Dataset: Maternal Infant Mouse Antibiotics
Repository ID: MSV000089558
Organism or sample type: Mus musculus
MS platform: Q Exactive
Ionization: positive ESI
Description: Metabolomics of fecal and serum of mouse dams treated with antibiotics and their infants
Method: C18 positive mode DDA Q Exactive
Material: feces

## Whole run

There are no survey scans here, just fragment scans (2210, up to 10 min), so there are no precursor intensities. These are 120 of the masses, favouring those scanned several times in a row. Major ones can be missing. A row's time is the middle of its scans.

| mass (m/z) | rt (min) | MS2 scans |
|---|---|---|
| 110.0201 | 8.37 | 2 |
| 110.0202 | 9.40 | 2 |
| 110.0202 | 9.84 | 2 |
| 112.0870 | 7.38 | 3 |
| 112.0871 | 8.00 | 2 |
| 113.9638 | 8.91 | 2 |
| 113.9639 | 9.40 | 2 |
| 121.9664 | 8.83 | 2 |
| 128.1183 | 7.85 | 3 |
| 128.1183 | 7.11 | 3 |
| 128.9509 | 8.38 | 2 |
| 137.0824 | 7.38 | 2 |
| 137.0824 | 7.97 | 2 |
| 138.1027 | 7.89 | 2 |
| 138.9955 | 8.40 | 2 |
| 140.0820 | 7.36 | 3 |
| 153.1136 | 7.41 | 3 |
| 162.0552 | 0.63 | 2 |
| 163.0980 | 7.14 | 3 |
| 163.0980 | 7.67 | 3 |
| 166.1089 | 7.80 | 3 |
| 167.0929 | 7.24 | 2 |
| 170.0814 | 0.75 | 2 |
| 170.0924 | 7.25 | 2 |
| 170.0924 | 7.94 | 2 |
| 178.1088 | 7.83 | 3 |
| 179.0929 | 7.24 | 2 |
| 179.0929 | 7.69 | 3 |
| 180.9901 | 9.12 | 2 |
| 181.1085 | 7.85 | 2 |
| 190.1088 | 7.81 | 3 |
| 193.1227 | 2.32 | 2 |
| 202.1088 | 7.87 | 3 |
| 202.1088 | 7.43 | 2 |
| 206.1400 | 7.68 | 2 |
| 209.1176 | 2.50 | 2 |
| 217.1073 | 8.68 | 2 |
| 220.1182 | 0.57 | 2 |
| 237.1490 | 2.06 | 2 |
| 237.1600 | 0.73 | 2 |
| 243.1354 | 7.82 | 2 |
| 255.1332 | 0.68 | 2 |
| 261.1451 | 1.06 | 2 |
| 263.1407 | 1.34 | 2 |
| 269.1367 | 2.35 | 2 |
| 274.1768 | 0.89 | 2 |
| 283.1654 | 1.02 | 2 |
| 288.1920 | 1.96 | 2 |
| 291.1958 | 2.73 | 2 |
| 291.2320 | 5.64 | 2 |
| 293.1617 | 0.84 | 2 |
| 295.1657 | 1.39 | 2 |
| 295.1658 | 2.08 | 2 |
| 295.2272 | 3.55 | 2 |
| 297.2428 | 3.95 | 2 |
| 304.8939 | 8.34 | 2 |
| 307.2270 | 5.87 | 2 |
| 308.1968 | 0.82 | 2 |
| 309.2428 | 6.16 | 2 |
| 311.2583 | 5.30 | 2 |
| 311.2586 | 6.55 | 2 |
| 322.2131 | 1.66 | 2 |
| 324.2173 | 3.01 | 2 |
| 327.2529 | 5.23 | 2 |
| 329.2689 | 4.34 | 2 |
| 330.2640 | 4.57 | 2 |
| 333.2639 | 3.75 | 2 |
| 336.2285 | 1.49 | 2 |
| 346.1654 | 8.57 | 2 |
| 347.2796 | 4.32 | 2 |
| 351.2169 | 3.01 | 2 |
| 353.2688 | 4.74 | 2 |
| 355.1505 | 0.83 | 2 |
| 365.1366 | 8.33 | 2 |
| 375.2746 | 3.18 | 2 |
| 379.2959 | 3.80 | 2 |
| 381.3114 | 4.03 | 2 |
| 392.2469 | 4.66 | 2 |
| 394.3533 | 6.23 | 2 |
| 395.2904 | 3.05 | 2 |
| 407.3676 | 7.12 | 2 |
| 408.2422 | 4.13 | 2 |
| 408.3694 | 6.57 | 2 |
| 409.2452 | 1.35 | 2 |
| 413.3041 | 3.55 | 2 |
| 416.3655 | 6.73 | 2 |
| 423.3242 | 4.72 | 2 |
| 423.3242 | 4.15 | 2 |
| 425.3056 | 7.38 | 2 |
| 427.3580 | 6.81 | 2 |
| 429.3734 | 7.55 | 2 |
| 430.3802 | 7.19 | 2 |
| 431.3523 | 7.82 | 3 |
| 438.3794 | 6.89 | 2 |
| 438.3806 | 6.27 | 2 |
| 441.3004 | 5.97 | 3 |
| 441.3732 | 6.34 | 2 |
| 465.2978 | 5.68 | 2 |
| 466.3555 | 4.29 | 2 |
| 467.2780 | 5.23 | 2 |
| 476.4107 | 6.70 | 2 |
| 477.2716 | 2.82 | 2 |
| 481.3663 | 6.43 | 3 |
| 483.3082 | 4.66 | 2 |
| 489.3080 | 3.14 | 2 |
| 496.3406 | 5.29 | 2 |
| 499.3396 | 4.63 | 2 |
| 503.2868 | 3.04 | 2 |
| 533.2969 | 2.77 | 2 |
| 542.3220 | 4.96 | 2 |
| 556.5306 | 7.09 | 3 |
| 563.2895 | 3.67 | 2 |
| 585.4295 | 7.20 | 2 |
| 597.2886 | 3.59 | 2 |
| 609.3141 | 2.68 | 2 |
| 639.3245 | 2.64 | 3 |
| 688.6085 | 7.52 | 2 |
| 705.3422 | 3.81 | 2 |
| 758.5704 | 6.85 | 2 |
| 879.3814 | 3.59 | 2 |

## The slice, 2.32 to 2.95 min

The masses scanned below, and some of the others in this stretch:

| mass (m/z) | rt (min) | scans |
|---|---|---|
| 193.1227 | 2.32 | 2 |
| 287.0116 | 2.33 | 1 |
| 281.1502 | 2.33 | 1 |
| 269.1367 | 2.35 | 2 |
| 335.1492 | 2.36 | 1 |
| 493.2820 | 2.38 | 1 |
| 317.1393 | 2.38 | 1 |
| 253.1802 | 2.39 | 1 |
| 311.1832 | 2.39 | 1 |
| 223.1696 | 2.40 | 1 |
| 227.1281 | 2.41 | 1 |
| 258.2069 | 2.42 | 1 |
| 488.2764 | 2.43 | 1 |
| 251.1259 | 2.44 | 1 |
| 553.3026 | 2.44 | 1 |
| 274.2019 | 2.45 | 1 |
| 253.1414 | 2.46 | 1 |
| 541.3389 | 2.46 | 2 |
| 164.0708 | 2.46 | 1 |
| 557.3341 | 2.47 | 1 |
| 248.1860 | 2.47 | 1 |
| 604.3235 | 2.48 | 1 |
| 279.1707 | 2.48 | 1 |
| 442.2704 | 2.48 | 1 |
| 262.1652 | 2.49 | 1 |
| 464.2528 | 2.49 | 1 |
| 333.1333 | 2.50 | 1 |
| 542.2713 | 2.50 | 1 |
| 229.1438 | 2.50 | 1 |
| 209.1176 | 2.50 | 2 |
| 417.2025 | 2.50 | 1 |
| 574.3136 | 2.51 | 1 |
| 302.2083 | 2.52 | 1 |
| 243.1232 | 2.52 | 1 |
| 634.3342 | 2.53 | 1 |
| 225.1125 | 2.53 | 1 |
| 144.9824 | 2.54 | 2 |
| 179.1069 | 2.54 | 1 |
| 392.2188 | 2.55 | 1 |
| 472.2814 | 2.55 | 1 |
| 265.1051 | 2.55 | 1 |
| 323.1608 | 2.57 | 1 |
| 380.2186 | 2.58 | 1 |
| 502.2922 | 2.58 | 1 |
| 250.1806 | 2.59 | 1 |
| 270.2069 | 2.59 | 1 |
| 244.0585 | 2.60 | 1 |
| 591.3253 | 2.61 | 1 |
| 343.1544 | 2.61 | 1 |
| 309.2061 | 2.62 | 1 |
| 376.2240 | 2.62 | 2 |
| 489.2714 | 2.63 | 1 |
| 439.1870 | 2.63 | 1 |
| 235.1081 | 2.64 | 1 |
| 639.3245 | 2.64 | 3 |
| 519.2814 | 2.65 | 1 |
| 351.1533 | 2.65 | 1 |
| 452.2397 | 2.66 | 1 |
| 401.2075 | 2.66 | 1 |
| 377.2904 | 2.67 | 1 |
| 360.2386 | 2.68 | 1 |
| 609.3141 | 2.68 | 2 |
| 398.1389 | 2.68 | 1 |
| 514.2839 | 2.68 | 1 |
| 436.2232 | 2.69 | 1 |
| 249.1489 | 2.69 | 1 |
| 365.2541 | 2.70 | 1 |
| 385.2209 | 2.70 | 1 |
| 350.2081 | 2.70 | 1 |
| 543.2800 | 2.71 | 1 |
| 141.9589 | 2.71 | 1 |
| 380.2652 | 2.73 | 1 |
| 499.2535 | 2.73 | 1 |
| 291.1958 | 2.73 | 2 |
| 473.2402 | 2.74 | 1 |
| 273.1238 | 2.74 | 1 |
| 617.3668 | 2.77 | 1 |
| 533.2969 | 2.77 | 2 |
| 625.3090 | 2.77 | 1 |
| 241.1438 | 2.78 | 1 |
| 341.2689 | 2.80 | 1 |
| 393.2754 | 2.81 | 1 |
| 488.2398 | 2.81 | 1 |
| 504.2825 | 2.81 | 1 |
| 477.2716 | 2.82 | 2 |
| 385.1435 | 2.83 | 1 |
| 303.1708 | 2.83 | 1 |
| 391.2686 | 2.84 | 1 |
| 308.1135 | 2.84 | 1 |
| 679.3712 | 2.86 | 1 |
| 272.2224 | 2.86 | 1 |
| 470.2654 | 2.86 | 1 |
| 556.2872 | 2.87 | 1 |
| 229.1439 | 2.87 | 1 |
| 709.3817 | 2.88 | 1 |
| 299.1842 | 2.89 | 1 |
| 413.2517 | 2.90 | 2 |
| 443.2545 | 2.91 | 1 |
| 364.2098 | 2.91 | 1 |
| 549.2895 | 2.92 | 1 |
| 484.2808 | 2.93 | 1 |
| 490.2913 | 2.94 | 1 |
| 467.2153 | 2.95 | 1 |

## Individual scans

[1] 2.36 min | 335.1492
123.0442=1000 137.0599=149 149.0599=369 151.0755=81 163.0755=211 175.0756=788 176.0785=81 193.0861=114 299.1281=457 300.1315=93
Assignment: Likely formula C18H22O6 ([M+H]+, ion C18H23O6+). (p = 0.95).
Fragment ions: 299.1281 C18H19O4+ loss of 2 H2O; 193.0861 C11H13O3+ loss of C7H10O3; 175.0756 C11H11O2+ loss of C7H12O4; 163.0755 C10H11O2+ loss of C8H12O4; 151.0755 C9H11O2+ loss of C9H12O4; 149.0599 C9H9O2+ loss of C9H14O4; 137.0599 C8H9O2+ loss of C10H14O4; 123.0442 C7H7O2+

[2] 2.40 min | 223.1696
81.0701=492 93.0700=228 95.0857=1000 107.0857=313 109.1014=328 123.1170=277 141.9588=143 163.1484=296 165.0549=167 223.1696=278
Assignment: Ion formula C14H23O2+; adduct and structure open. (p = 0.99).
Fragment ions: 223.1696 precursor; 163.1484 C12H19+ loss of C2H4O2; 123.1170 C9H15+ loss of C5H8O2; 109.1014 C8H13+ loss of C6H10O2; 107.0857 C8H11+ loss of C6H12O2; 95.0857 C7H11+ loss of C7H12O2; 93.0700 C7H9+ loss of C7H14O2; 81.0701 C6H9+ loss of C8H14O2

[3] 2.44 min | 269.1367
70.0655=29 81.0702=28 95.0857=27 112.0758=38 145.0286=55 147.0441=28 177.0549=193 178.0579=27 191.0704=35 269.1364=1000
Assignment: Small ions: 112.0758 C6H10NO+, 95.0857 C7H11+, 81.0702 C6H9+, 70.0655 C4H8N+.

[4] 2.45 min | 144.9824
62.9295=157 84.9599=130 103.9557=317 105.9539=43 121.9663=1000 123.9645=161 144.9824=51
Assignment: Likely inorganic or metal-containing ion. (p = 0.80)

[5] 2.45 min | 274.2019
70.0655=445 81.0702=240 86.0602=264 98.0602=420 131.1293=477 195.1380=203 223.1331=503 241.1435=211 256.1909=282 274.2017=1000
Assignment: Best ion formula, uncertain: C14H28NO4+. This scan alone may not settle the call. (p = 0.77).
Fragment ions: 274.2017 precursor; 256.1909 C14H26NO3+ loss of H2O; 195.1380 C12H19O2+; 98.0602 C5H8NO+ loss of C9H20O3; 86.0602 C4H8NO+ loss of C10H20O3; 81.0702 C6H9+ loss of C8H19NO4; 70.0655 C4H8N+

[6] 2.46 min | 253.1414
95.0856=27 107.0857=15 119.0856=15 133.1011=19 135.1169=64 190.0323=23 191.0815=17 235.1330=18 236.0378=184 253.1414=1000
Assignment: Best ion formula, uncertain: C12H22NaO4+.

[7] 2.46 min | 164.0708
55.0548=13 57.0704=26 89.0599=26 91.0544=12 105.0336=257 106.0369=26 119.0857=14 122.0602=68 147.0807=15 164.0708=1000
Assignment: Likely formula C9H9NO2 ([M+H]+, ion C9H10NO2+). (p = 0.82).
Fragment ions: 164.0708 precursor; 122.0602 C7H8NO+ loss of C2H2O; 105.0336 C7H5O+ loss of C2H5NO; 91.0544 C7H7+ loss of C2H3NO2; 55.0548 C4H7+ loss of C5H3NO2

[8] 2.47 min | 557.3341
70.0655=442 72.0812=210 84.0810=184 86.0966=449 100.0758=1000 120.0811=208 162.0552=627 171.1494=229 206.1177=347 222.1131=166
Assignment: Likely formula C30H44N4O6 ([M+H]+, ion C30H45N4O6+). (p = 0.76). Class: Phenols.
Fragment ions: 222.1131 C12H16NO3+; 206.1177 C12H16NO2+; 171.1494 C9H19N2O+; 162.0552 C9H8NO2+; 120.0811 C8H10N+; 100.0758 C5H10NO+; 86.0966 C5H12N+; 84.0810 C5H10N+; 72.0812 C4H10N+; 70.0655 C4H8N+

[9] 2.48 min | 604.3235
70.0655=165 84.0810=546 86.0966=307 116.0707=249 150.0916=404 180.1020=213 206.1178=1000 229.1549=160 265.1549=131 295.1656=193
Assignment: Small ions: 150.0916 C9H12NO+, 116.0707 C5H10NO2+, 86.0966 C5H12N+, 84.0810 C5H10N+, 70.0655 C4H8N+. Ranked ion formulas (unconfirmed): C31H46N3O9+, score 0.44.

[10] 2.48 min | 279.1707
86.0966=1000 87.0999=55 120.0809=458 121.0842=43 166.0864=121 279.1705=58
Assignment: Ion formula C15H23N2O3+; adduct and structure open. (p = 1.00). Class: Carboxylic acids and derivatives.
Fragment ions: 279.1705 precursor; 166.0864 C9H12NO2+ loss of C6H11NO; 120.0809 C8H10N+ loss of C7H13NO3; 86.0966 C5H12N+ loss of C10H11NO3

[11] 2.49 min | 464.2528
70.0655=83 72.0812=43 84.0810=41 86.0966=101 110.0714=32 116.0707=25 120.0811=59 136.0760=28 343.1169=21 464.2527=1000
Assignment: Small ions: 136.0760 C8H10NO+, 120.0811 C8H10N+, 116.0707 C5H10NO2+, 110.0714 C5H8N3+, 86.0966 C5H12N+, 84.0810 C5H10N+, 72.0812 C4H10N+, 70.0655 C4H8N+.

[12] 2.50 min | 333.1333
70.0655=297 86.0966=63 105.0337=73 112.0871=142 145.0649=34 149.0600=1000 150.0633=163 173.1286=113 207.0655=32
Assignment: Small ions: 173.1286 C8H17N2O2+, 112.0871 C5H10N3+, 86.0966 C5H12N+, 70.0655 C4H8N+.

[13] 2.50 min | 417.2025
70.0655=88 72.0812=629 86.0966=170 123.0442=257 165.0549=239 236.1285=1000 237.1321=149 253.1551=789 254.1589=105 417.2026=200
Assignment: Likely formula C22H28N2O6 ([M+H]+, ion C22H29N2O6+). (p = 0.97). Class: Phenols.
Fragment ions: 417.2026 precursor; 253.1551 C13H21N2O3+ loss of C9H8O3; 236.1285 C13H18NO3+ loss of C9H11NO3; 165.0549 C9H9O3+; 123.0442 C7H7O2+; 86.0966 C5H12N+; 72.0812 C4H10N+; 70.0655 C4H8N+
Ranked candidates for C22H28N2O6 [M+H]+: O=C(CCc1ccc(O)c(O)c1)NCCCCNC(=O)CCc1ccc(O)c(O)c1 (in silico): 20%; O=C(CCc1ccc(O)cc1O)NCCCCNC(=O)CCc1ccc(O)cc1O: 4%; other: 76%

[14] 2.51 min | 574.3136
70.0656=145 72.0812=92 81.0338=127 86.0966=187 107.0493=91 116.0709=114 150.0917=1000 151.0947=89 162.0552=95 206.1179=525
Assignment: Small ions: 150.0917 C9H12NO+, 116.0709 C5H10NO2+, 107.0493 C7H7O+, 86.0966 C5H12N+, 81.0338 C5H5O+, 72.0812 C4H10N+, 70.0656 C4H8N+. Ranked ion formulas (unconfirmed): C30H44N3O8+, score 0.10.

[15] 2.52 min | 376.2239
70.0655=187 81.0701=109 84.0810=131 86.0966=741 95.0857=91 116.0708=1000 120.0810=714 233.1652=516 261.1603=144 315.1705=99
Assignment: Likely formula C20H29N3O4 ([M+H]+, ion C20H30N3O4+). (p = 0.98).
Fragment ions: 315.1705 C18H23N2O3+ loss of C2H7NO; 261.1603 C15H21N2O2+ loss of C5H9NO2; 233.1652 C14H21N2O+ loss of C6H9NO3; 120.0810 C8H10N+; 116.0708 C5H10NO2+; 95.0857 C7H11+; 86.0966 C5H12N+; 84.0810 C5H10N+; 81.0701 C6H9+; 70.0655 C4H8N+
Ranked candidates for C20H29N3O4 [M+H]+: Ile-Phe-Pro, CCC(C)C(N)C(=O)NC(Cc1ccccc1)C(=O)N1CCCC1C(=O)O: 19%; Leu-Phe-Pro, CC(C)CC(N)C(=O)NC(Cc1ccccc1)C(=O)N1CCCC1C(=O)O: 9%; Phe-Ile-Pro, CCC(C)C(NC(=O)C(N)Cc1ccccc1)C(=O)N1CCCC1C(=O)O: 5%; other: 67%

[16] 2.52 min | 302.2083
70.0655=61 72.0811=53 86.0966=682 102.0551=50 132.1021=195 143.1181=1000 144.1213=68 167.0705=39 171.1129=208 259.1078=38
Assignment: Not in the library, but it fragments like ValylIsoleucine (CCC(C)C(NC(=O)C(N)C(C)C)C(=O)O) offset by +71.0371 = +C3H5NO. 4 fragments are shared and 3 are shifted. Likely C14H27N3O4, observed as [M+H]+. Treat the relationship as a lead only.
Fragment ions: 143.1181 C7H15N2O+ loss of C7H13NO3; 132.1021 C6H14NO2+ loss of C8H14N2O2; 86.0966 C5H12N+; 72.0811 C4H10N+; 70.0655 C4H8N+

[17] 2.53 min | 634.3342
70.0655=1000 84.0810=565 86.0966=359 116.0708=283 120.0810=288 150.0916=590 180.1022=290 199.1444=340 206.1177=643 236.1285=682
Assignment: Small ions: 150.0916 C9H12NO+, 120.0810 C8H10N+, 116.0708 C5H10NO2+, 86.0966 C5H12N+, 84.0810 C5H10N+, 70.0655 C4H8N+. Ranked ion formulas (unconfirmed): C32H48N3O10+, score 0.33.

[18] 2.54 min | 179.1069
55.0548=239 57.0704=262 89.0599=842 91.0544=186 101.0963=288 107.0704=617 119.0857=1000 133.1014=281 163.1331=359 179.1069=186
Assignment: Likely formula C11H14O2 ([M+H]+, ion C11H15O2+). (p = 0.87).
Fragment ions: 179.1069 precursor; 133.1014 C10H13+ loss of CH2O2; 119.0857 C9H11+ loss of C2H4O2; 91.0544 C7H7+ loss of C4H8O2; 57.0704 C4H9+ loss of C7H6O2; 55.0548 C4H7+ loss of C7H8O2

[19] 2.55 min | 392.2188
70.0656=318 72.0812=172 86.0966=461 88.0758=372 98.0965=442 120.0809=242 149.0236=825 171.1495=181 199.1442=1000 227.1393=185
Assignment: Best ion formula, uncertain: C20H30N3O5+. (p = 0.56).
Fragment ions: 227.1393 C11H19N2O3+ loss of C9H11NO2; 199.1442 C10H19N2O2+ loss of C10H11NO3; 171.1495 C9H19N2O+; 149.0236 C8H5O3+; 120.0809 C8H10N+; 98.0965 C6H12N+; 88.0758 C4H10NO+; 86.0966 C5H12N+; 72.0812 C4H10N+; 70.0656 C4H8N+

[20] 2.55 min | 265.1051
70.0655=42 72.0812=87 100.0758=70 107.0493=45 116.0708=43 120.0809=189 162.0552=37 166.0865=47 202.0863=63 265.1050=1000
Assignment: Small ions: 120.0809 C8H10N+, 116.0708 C5H10NO2+, 107.0493 C7H7O+, 100.0758 C5H10NO+, 72.0812 C4H10N+, 70.0655 C4H8N+.

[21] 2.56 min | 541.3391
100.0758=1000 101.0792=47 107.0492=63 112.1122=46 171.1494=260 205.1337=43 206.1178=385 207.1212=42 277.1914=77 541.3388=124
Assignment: Best ion formula, uncertain: C30H45N4O5+. (p = 0.84). Class: Phenols.
Fragment ions: 541.3388 precursor; 277.1914 C16H25N2O2+; 206.1178 C12H16NO2+; 205.1337 C12H17N2O+; 171.1494 C9H19N2O+; 112.1122 C7H14N+; 107.0492 C7H7O+; 100.0758 C5H10NO+

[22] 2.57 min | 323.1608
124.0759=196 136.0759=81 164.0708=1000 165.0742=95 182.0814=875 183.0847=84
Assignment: Best ion formula, uncertain: C16H23N2O5+. (p = 0.51).
Fragment ions: 182.0814 C9H12NO3+ loss of C7H11NO2; 164.0708 C9H10NO2+ loss of C7H13NO3; 136.0759 C8H10NO+ loss of C8H13NO4; 124.0759 C7H10NO+ loss of C9H13NO4

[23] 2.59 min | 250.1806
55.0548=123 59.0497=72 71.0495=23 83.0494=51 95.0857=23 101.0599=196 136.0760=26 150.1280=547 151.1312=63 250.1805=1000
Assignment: Ion formula C15H24NO2+; adduct and structure open. (p = 1.00).
Fragment ions: 250.1805 precursor; 150.1280 C10H16N+ loss of C5H8O2; 136.0760 C8H10NO+ loss of C7H14O; 101.0599 C5H9O2+ loss of C10H15N; 95.0857 C7H11+ loss of C8H13NO2; 83.0494 C5H7O+ loss of C10H17NO; 71.0495 C4H7O+ loss of C11H17NO; 59.0497 C3H7O+ loss of C12H17NO; 55.0548 C4H7+ loss of C11H17NO2

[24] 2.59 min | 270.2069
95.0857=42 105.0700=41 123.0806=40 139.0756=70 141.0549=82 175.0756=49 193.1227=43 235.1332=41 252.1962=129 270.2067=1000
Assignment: Best ion formula, uncertain: C15H28NO3+. (p = 0.79).
Fragment ions: 270.2067 precursor; 252.1962 C15H26NO2+ loss of H2O; 193.1227 C12H17O2+; 141.0549 C7H9O3+ loss of C8H19N; 139.0756 C8H11O2+ loss of C7H17NO; 123.0806 C8H11O+ loss of C7H17NO2; 105.0700 C8H9+; 95.0857 C7H11+ loss of C8H17NO3

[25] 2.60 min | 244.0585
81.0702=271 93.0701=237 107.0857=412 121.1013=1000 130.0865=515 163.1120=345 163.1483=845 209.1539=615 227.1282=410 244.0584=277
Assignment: Ion formula C11H11NNaO4+; adduct and structure open. This ion alone may not settle the call. Some main peaks are unassigned, so the spectrum may be mixed.

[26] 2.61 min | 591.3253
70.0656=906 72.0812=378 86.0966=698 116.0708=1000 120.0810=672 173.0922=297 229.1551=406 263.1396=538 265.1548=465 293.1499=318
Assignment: Best ion formula, uncertain: C26H47N4O11+. This scan alone may not settle the call. (p = 0.72).
Fragment ions: 293.1499 C15H21N2O4+; 265.1548 C14H21N2O3+; 263.1396 C14H19N2O3+; 229.1551 C11H21N2O3+; 173.0922 C7H13N2O3+; 120.0810 C8H10N+; 116.0708 C5H10NO2+; 86.0966 C5H12N+; 72.0812 C4H10N+; 70.0656 C4H8N+

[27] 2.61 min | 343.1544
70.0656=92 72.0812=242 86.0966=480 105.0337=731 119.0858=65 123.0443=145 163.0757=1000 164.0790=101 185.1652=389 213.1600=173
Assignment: Small ions: 123.0443 C7H7O2+, 119.0858 C9H11+, 86.0966 C5H12N+, 72.0812 C4H10N+, 70.0656 C4H8N+.

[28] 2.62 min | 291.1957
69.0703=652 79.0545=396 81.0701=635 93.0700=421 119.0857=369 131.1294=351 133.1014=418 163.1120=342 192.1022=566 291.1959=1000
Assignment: Ion formula C18H27O3+; adduct and structure open. (p = 1.00).
Fragment ions: 291.1959 precursor; 163.1120 C11H15O+ loss of C7H12O2; 133.1014 C10H13+ loss of C8H14O3; 119.0857 C9H11+ loss of C9H16O3; 93.0700 C7H9+ loss of C11H18O3; 81.0701 C6H9+; 79.0545 C6H7+; 69.0703 C5H9+

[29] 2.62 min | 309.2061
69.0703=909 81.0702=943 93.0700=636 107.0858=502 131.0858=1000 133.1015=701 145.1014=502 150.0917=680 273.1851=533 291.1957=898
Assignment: Losses from the precursor: H2O to 291.1957, 2 H2O to 273.1851. Small ions: 145.1014 C11H13+, 133.1015 C10H13+, 131.0858 C10H11+, 107.0858 C8H11+, 93.0700 C7H9+, 81.0702 C6H9+, 69.0703 C5H9+.

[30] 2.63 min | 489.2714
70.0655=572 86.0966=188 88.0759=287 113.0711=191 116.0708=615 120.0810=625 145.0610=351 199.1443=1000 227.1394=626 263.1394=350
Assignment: Best ion formula, uncertain: C25H37N4O6+. (p = 0.64).
Fragment ions: 263.1394 C14H19N2O3+; 227.1394 C11H19N2O3+; 199.1443 C10H19N2O2+; 145.0610 C5H9N2O3+; 120.0810 C8H10N+; 116.0708 C5H10NO2+; 113.0711 C5H9N2O+; 88.0759 C4H10NO+; 86.0966 C5H12N+; 70.0655 C4H8N+

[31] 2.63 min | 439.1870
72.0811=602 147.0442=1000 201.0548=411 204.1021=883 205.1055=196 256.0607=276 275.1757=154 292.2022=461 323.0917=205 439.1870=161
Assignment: Likely formula C24H26N2O6 ([M+H]+, ion C24H27N2O6+). This scan alone may not settle the call. (p = 0.79).
Fragment ions: 439.1870 precursor; 323.0917 C19H15O5+ loss of C5H12N2O; 275.1757 C16H23N2O2+ loss of C8H4O4; 256.0607 C14H10NO4+ loss of C10H17NO2; 204.1021 C12H14NO2+; 201.0548 C12H9O3+; 147.0442 C9H7O2+; 72.0811 C4H10N+

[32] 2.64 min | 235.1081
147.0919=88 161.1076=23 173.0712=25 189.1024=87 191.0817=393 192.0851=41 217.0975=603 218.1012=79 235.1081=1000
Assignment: [M+H]+ of C12H14N2O3; best candidate, uncertain: 4-(2-hydroxyethyl)-6,7-dimethyl-1H-quinoxaline-2,3-dione, Cc1cc2[nH]c(=O)c(=O)n(CCO)c2cc1C. (p = 0.56).
Fragment ions: 235.1081 precursor; 217.0975 C12H13N2O2+ loss of H2O; 191.0817 C10H11N2O2+ loss of C2H4O; 189.1024 C11H13N2O+ loss of CH2O2; 173.0712 C10H9N2O+ loss of C2H6O2; 147.0919 C9H11N2+ loss of C3H4O3
Ranked candidates for C12H14N2O3 [M+H]+: 4-(2-hydroxyethyl)-6,7-dimethyl-1H-quinoxaline-2,3-dione, Cc1cc2[nH]c(=O)c(=O)n(CCO)c2cc1C: 56%; other: 44%

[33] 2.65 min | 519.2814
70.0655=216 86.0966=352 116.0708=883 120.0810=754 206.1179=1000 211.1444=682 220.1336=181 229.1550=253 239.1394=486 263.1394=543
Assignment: Likely formula C26H38N4O7 ([M+H]+, ion C26H39N4O7+). (p = 0.84). Class: Carboxylic acids and derivatives.
Fragment ions: 263.1394 C14H19N2O3+; 239.1394 C12H19N2O3+; 229.1550 C11H21N2O3+; 220.1336 C13H18NO2+; 211.1444 C11H19N2O2+; 206.1179 C12H16NO2+; 120.0810 C8H10N+; 116.0708 C5H10NO2+; 86.0966 C5H12N+; 70.0655 C4H8N+

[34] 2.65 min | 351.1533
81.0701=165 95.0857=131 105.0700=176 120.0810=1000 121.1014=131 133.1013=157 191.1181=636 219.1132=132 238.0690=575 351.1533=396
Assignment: Likely formula C15H24N2O6 ([M+Na]+, ion C15H24N2NaO6+). This ion alone may not settle the call. (p = 0.81).
Fragment ions: 351.1533 precursor; 238.0690 C9H13NNaO5+ loss of C6H11NO; 219.1132 C12H15N2O2+; 191.1181 C11H15N2O+ loss of C4H9NaO5; 133.1013 C10H13+; 120.0810 C8H10N+; 105.0700 C8H9+; 95.0857 C7H11+; 81.0701 C6H9+

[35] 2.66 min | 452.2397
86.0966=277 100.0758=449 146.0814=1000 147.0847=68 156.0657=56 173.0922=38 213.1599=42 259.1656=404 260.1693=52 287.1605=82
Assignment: Likely formula C22H33N3O7 ([M+H]+, ion C22H34N3O7+). (p = 0.90). Class: Carboxylic acids and derivatives.
Fragment ions: 287.1605 C13H23N2O5+ loss of C9H11NO2; 259.1656 C12H23N2O4+ loss of C10H11NO3; 213.1599 C11H21N2O2+; 156.0657 C7H10NO3+; 146.0814 C6H12NO3+; 100.0758 C5H10NO+; 86.0966 C5H12N+

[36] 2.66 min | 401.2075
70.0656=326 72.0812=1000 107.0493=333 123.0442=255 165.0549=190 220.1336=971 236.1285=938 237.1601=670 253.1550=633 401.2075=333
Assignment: Likely formula C22H28N2O5 ([M+H]+, ion C22H29N2O5+). (p = 0.96). Class: Phenols.
Fragment ions: 401.2075 precursor; 253.1550 C13H21N2O3+ loss of C9H8O2; 237.1601 C13H21N2O2+ loss of C9H8O3; 236.1285 C13H18NO3+ loss of C9H11NO2; 220.1336 C13H18NO2+ loss of C9H11NO3; 165.0549 C9H9O3+; 123.0442 C7H7O2+; 107.0493 C7H7O+; 72.0812 C4H10N+; 70.0656 C4H8N+
Ranked candidates for C22H28N2O5 [M+H]+: O=C(CCc1ccc(O)cc1)NCCCCNC(=O)CCc1ccc(O)c(O)c1 (in silico): 21%; other: 79%

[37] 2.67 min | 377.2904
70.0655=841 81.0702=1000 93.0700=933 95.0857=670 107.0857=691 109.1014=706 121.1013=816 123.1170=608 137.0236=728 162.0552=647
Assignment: Small ions: 123.1170 C9H15+, 109.1014 C8H13+, 107.0857 C8H11+, 95.0857 C7H11+, 93.0700 C7H9+, 81.0702 C6H9+, 70.0655 C4H8N+.

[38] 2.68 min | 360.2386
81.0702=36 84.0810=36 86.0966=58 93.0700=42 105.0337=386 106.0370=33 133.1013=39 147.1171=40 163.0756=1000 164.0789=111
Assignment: Best ion formula, uncertain: C18H34NO6+. The call may need more than this one scan. (p = 0.69).
Fragment ions: 163.0756 C10H11O2+; 147.1171 C11H15+; 105.0337 C7H5O+; 93.0700 C7H9+; 86.0966 C5H12N+

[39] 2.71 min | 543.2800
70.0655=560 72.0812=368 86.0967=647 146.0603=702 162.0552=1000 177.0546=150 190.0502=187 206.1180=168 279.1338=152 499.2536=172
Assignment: Likely formula C26H40N4O7 ([M+Na]+, ion C26H40N4NaO7+). (p = 0.92). Class: Carboxylic acids and derivatives. This ion alone may not settle the call.
Fragment ions: 499.2536 C24H36N4NaO6+ loss of C2H4O; 279.1338 C14H19N2O4+; 206.1180 C12H16NO2+; 190.0502 C10H8NO3+; 177.0546 C10H9O3+; 162.0552 C9H8NO2+; 146.0603 C9H8NO+; 86.0967 C5H12N+; 72.0812 C4H10N+; 70.0655 C4H8N+

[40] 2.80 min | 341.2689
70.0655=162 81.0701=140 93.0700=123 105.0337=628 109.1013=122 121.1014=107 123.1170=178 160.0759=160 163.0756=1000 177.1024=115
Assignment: Small ions: 123.1170 C9H15+, 109.1013 C8H13+, 93.0700 C7H9+, 81.0701 C6H9+, 70.0655 C4H8N+.

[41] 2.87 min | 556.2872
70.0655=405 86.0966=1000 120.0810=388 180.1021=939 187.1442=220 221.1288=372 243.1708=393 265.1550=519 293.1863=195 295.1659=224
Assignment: Likely formula C26H41N3O10 ([M+H]+, ion C26H42N3O10+). (p = 0.95). Class: Carboxylic acids and derivatives.
Fragment ions: 295.1659 C15H23N2O4+; 293.1863 C16H25N2O3+; 265.1550 C14H21N2O3+; 243.1708 C12H23N2O3+; 221.1288 C12H17N2O2+; 187.1442 C9H19N2O2+; 180.1021 C10H14NO2+; 120.0810 C8H10N+; 86.0966 C5H12N+; 70.0655 C4H8N+
Ranked candidates for C26H41N3O10 [M+H]+: COC(=O)C(Cc1ccccc1)NC(=O)C(CC(C)C)NC(=O)C(NCC(=O)C(O)C(O)C(O)CO)C(C)O (in silico): 17%; other: 83%

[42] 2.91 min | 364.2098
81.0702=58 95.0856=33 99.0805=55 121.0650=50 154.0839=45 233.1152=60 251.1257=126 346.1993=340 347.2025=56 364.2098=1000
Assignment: Likely formula C18H31NO5 ([M+Na]+, ion C18H31NNaO5+). (p = 0.97).
Fragment ions: 364.2098 precursor; 346.1993 C18H29NNaO4+ loss of H2O; 251.1257 C12H20NaO4+ loss of C6H11NO; 233.1152 C12H18NaO3+ loss of C6H13NO2; 154.0839 C6H13NNaO2+; 121.0650 C8H9O+; 99.0805 C6H11O+; 95.0856 C7H11+; 81.0702 C6H9+

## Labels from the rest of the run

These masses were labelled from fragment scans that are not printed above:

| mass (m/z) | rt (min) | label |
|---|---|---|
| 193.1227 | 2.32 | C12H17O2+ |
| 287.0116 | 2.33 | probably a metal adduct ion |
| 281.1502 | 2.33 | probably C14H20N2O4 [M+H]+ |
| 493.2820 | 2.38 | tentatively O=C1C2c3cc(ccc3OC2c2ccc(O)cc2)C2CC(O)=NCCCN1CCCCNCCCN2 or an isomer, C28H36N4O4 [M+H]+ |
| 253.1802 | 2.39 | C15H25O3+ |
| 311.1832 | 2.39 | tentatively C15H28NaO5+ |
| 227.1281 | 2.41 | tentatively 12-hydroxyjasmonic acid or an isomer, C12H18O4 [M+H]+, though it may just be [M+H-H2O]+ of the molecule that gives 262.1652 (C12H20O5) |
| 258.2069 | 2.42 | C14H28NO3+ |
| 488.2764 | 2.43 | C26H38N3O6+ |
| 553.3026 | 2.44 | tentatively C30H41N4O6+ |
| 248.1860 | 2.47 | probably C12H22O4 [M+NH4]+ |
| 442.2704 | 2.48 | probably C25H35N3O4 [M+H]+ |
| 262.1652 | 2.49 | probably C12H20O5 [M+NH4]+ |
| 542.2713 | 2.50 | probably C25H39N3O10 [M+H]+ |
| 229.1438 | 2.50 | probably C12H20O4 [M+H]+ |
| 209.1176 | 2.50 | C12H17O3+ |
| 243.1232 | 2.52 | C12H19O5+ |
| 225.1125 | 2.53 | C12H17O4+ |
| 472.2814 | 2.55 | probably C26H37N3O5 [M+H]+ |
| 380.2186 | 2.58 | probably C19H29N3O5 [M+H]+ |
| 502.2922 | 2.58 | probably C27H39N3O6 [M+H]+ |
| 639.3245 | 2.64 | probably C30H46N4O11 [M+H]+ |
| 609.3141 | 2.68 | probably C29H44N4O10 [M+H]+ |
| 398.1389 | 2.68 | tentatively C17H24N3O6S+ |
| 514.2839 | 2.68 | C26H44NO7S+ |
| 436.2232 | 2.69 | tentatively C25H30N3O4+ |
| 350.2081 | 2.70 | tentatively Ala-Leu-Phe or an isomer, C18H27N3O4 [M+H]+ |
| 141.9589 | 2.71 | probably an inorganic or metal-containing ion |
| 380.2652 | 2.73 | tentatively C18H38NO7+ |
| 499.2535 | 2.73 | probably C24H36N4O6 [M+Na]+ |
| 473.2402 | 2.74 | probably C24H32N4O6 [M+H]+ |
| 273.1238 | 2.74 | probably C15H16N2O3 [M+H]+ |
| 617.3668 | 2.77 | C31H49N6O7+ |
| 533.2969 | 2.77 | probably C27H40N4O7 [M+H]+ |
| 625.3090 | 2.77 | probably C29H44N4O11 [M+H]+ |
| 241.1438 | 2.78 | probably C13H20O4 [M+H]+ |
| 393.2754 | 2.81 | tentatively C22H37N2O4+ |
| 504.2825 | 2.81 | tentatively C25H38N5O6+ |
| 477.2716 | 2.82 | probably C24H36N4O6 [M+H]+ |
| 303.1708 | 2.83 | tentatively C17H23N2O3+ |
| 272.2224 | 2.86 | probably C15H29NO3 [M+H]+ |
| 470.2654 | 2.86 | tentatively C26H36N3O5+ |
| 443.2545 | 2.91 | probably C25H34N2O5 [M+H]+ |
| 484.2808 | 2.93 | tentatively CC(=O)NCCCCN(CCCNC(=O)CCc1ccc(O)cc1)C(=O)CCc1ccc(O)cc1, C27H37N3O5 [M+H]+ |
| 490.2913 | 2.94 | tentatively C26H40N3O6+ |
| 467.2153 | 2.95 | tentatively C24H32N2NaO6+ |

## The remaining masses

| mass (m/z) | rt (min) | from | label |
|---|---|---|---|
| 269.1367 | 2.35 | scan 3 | unassigned |
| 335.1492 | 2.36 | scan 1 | probably C18H22O6 [M+H]+ |
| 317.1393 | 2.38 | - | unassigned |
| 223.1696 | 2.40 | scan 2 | C14H23O2+ |
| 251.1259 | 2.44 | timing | probably [M+Na]+ of the molecule that gives 229.1438 (C12H20O4) |
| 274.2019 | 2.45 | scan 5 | tentatively C14H28NO4+ |
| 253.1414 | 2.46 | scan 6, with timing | probably [M+Na]+ of the molecule that gives 248.1860 (C12H22O4) |
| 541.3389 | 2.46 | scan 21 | tentatively C30H45N4O5+ |
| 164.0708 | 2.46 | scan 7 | probably C9H9NO2 [M+H]+ |
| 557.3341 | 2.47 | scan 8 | probably C30H44N4O6 [M+H]+ |
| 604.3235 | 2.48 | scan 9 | unassigned |
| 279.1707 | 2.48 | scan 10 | C15H23N2O3+ |
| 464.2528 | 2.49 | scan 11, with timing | probably [M+Na]+ of the molecule that gives 442.2704 (C25H35N3O4) |
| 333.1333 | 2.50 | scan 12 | unassigned |
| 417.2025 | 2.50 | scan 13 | probably C22H28N2O6 [M+H]+ |
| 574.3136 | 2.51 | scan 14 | unassigned |
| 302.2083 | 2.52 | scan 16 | probably C14H27N3O4 [M+H]+ |
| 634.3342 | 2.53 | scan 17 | unassigned |
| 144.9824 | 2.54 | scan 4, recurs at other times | probably an inorganic or metal-containing ion (perhaps background, or a peak's tail) |
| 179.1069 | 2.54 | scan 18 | probably C11H14O2 [M+H]+ |
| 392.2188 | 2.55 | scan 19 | tentatively C20H30N3O5+ |
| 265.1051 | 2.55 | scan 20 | unassigned |
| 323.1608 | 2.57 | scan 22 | tentatively C16H23N2O5+ |
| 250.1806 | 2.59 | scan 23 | C15H24NO2+ |
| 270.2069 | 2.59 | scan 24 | tentatively C15H28NO3+ |
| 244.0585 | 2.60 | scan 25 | probably C11H11NNaO4+ (the spectrum may be mixed) |
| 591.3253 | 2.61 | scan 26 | tentatively C26H47N4O11+ |
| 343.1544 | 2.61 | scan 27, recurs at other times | unassigned (perhaps background, or a peak's tail) |
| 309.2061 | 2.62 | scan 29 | unassigned |
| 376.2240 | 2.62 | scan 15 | probably C20H29N3O4 [M+H]+ |
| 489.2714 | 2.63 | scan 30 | tentatively C25H37N4O6+ |
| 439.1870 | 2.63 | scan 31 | probably C24H26N2O6 [M+H]+ |
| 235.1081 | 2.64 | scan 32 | tentatively 4-(2-hydroxyethyl)-6,7-dimethyl-1H-quinoxaline-2,3-dione, C12H14N2O3 [M+H]+ |
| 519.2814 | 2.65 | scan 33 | probably C26H38N4O7 [M+H]+ |
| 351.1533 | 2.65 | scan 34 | probably C15H24N2O6 [M+Na]+ |
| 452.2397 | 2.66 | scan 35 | probably C22H33N3O7 [M+H]+ |
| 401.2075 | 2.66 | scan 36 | probably C22H28N2O5 [M+H]+ |
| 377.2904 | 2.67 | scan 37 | unassigned |
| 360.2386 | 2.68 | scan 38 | tentatively C18H34NO6+ |
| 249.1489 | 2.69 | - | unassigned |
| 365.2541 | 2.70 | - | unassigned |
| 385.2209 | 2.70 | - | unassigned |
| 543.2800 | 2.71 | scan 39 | probably C26H40N4O7 [M+Na]+ |
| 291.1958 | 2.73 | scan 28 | C18H27O3+ |
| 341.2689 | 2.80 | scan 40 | unassigned |
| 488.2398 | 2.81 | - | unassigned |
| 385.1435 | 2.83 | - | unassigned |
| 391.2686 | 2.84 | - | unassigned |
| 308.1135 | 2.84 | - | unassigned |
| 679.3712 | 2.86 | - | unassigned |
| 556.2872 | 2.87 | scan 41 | probably C26H41N3O10 [M+H]+ |
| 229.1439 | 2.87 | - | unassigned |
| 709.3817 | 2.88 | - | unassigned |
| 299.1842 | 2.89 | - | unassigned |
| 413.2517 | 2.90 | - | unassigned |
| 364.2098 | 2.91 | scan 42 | probably C18H31NO5 [M+Na]+ |
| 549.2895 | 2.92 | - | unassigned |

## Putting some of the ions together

- At 2.47 min, 2 masses probably come from one molecule, C12H22O4: 248.1860 [M+NH4]+ and 253.1414 [M+Na]+.
- At 2.48 min, 2 masses probably come from one molecule, C25H35N3O4: 442.2704 [M+H]+ and 464.2528 [M+Na]+.
- At 2.50 min, 2 masses probably come from one molecule, C12H20O4: 229.1438 [M+H]+ and 251.1259 [M+Na]+.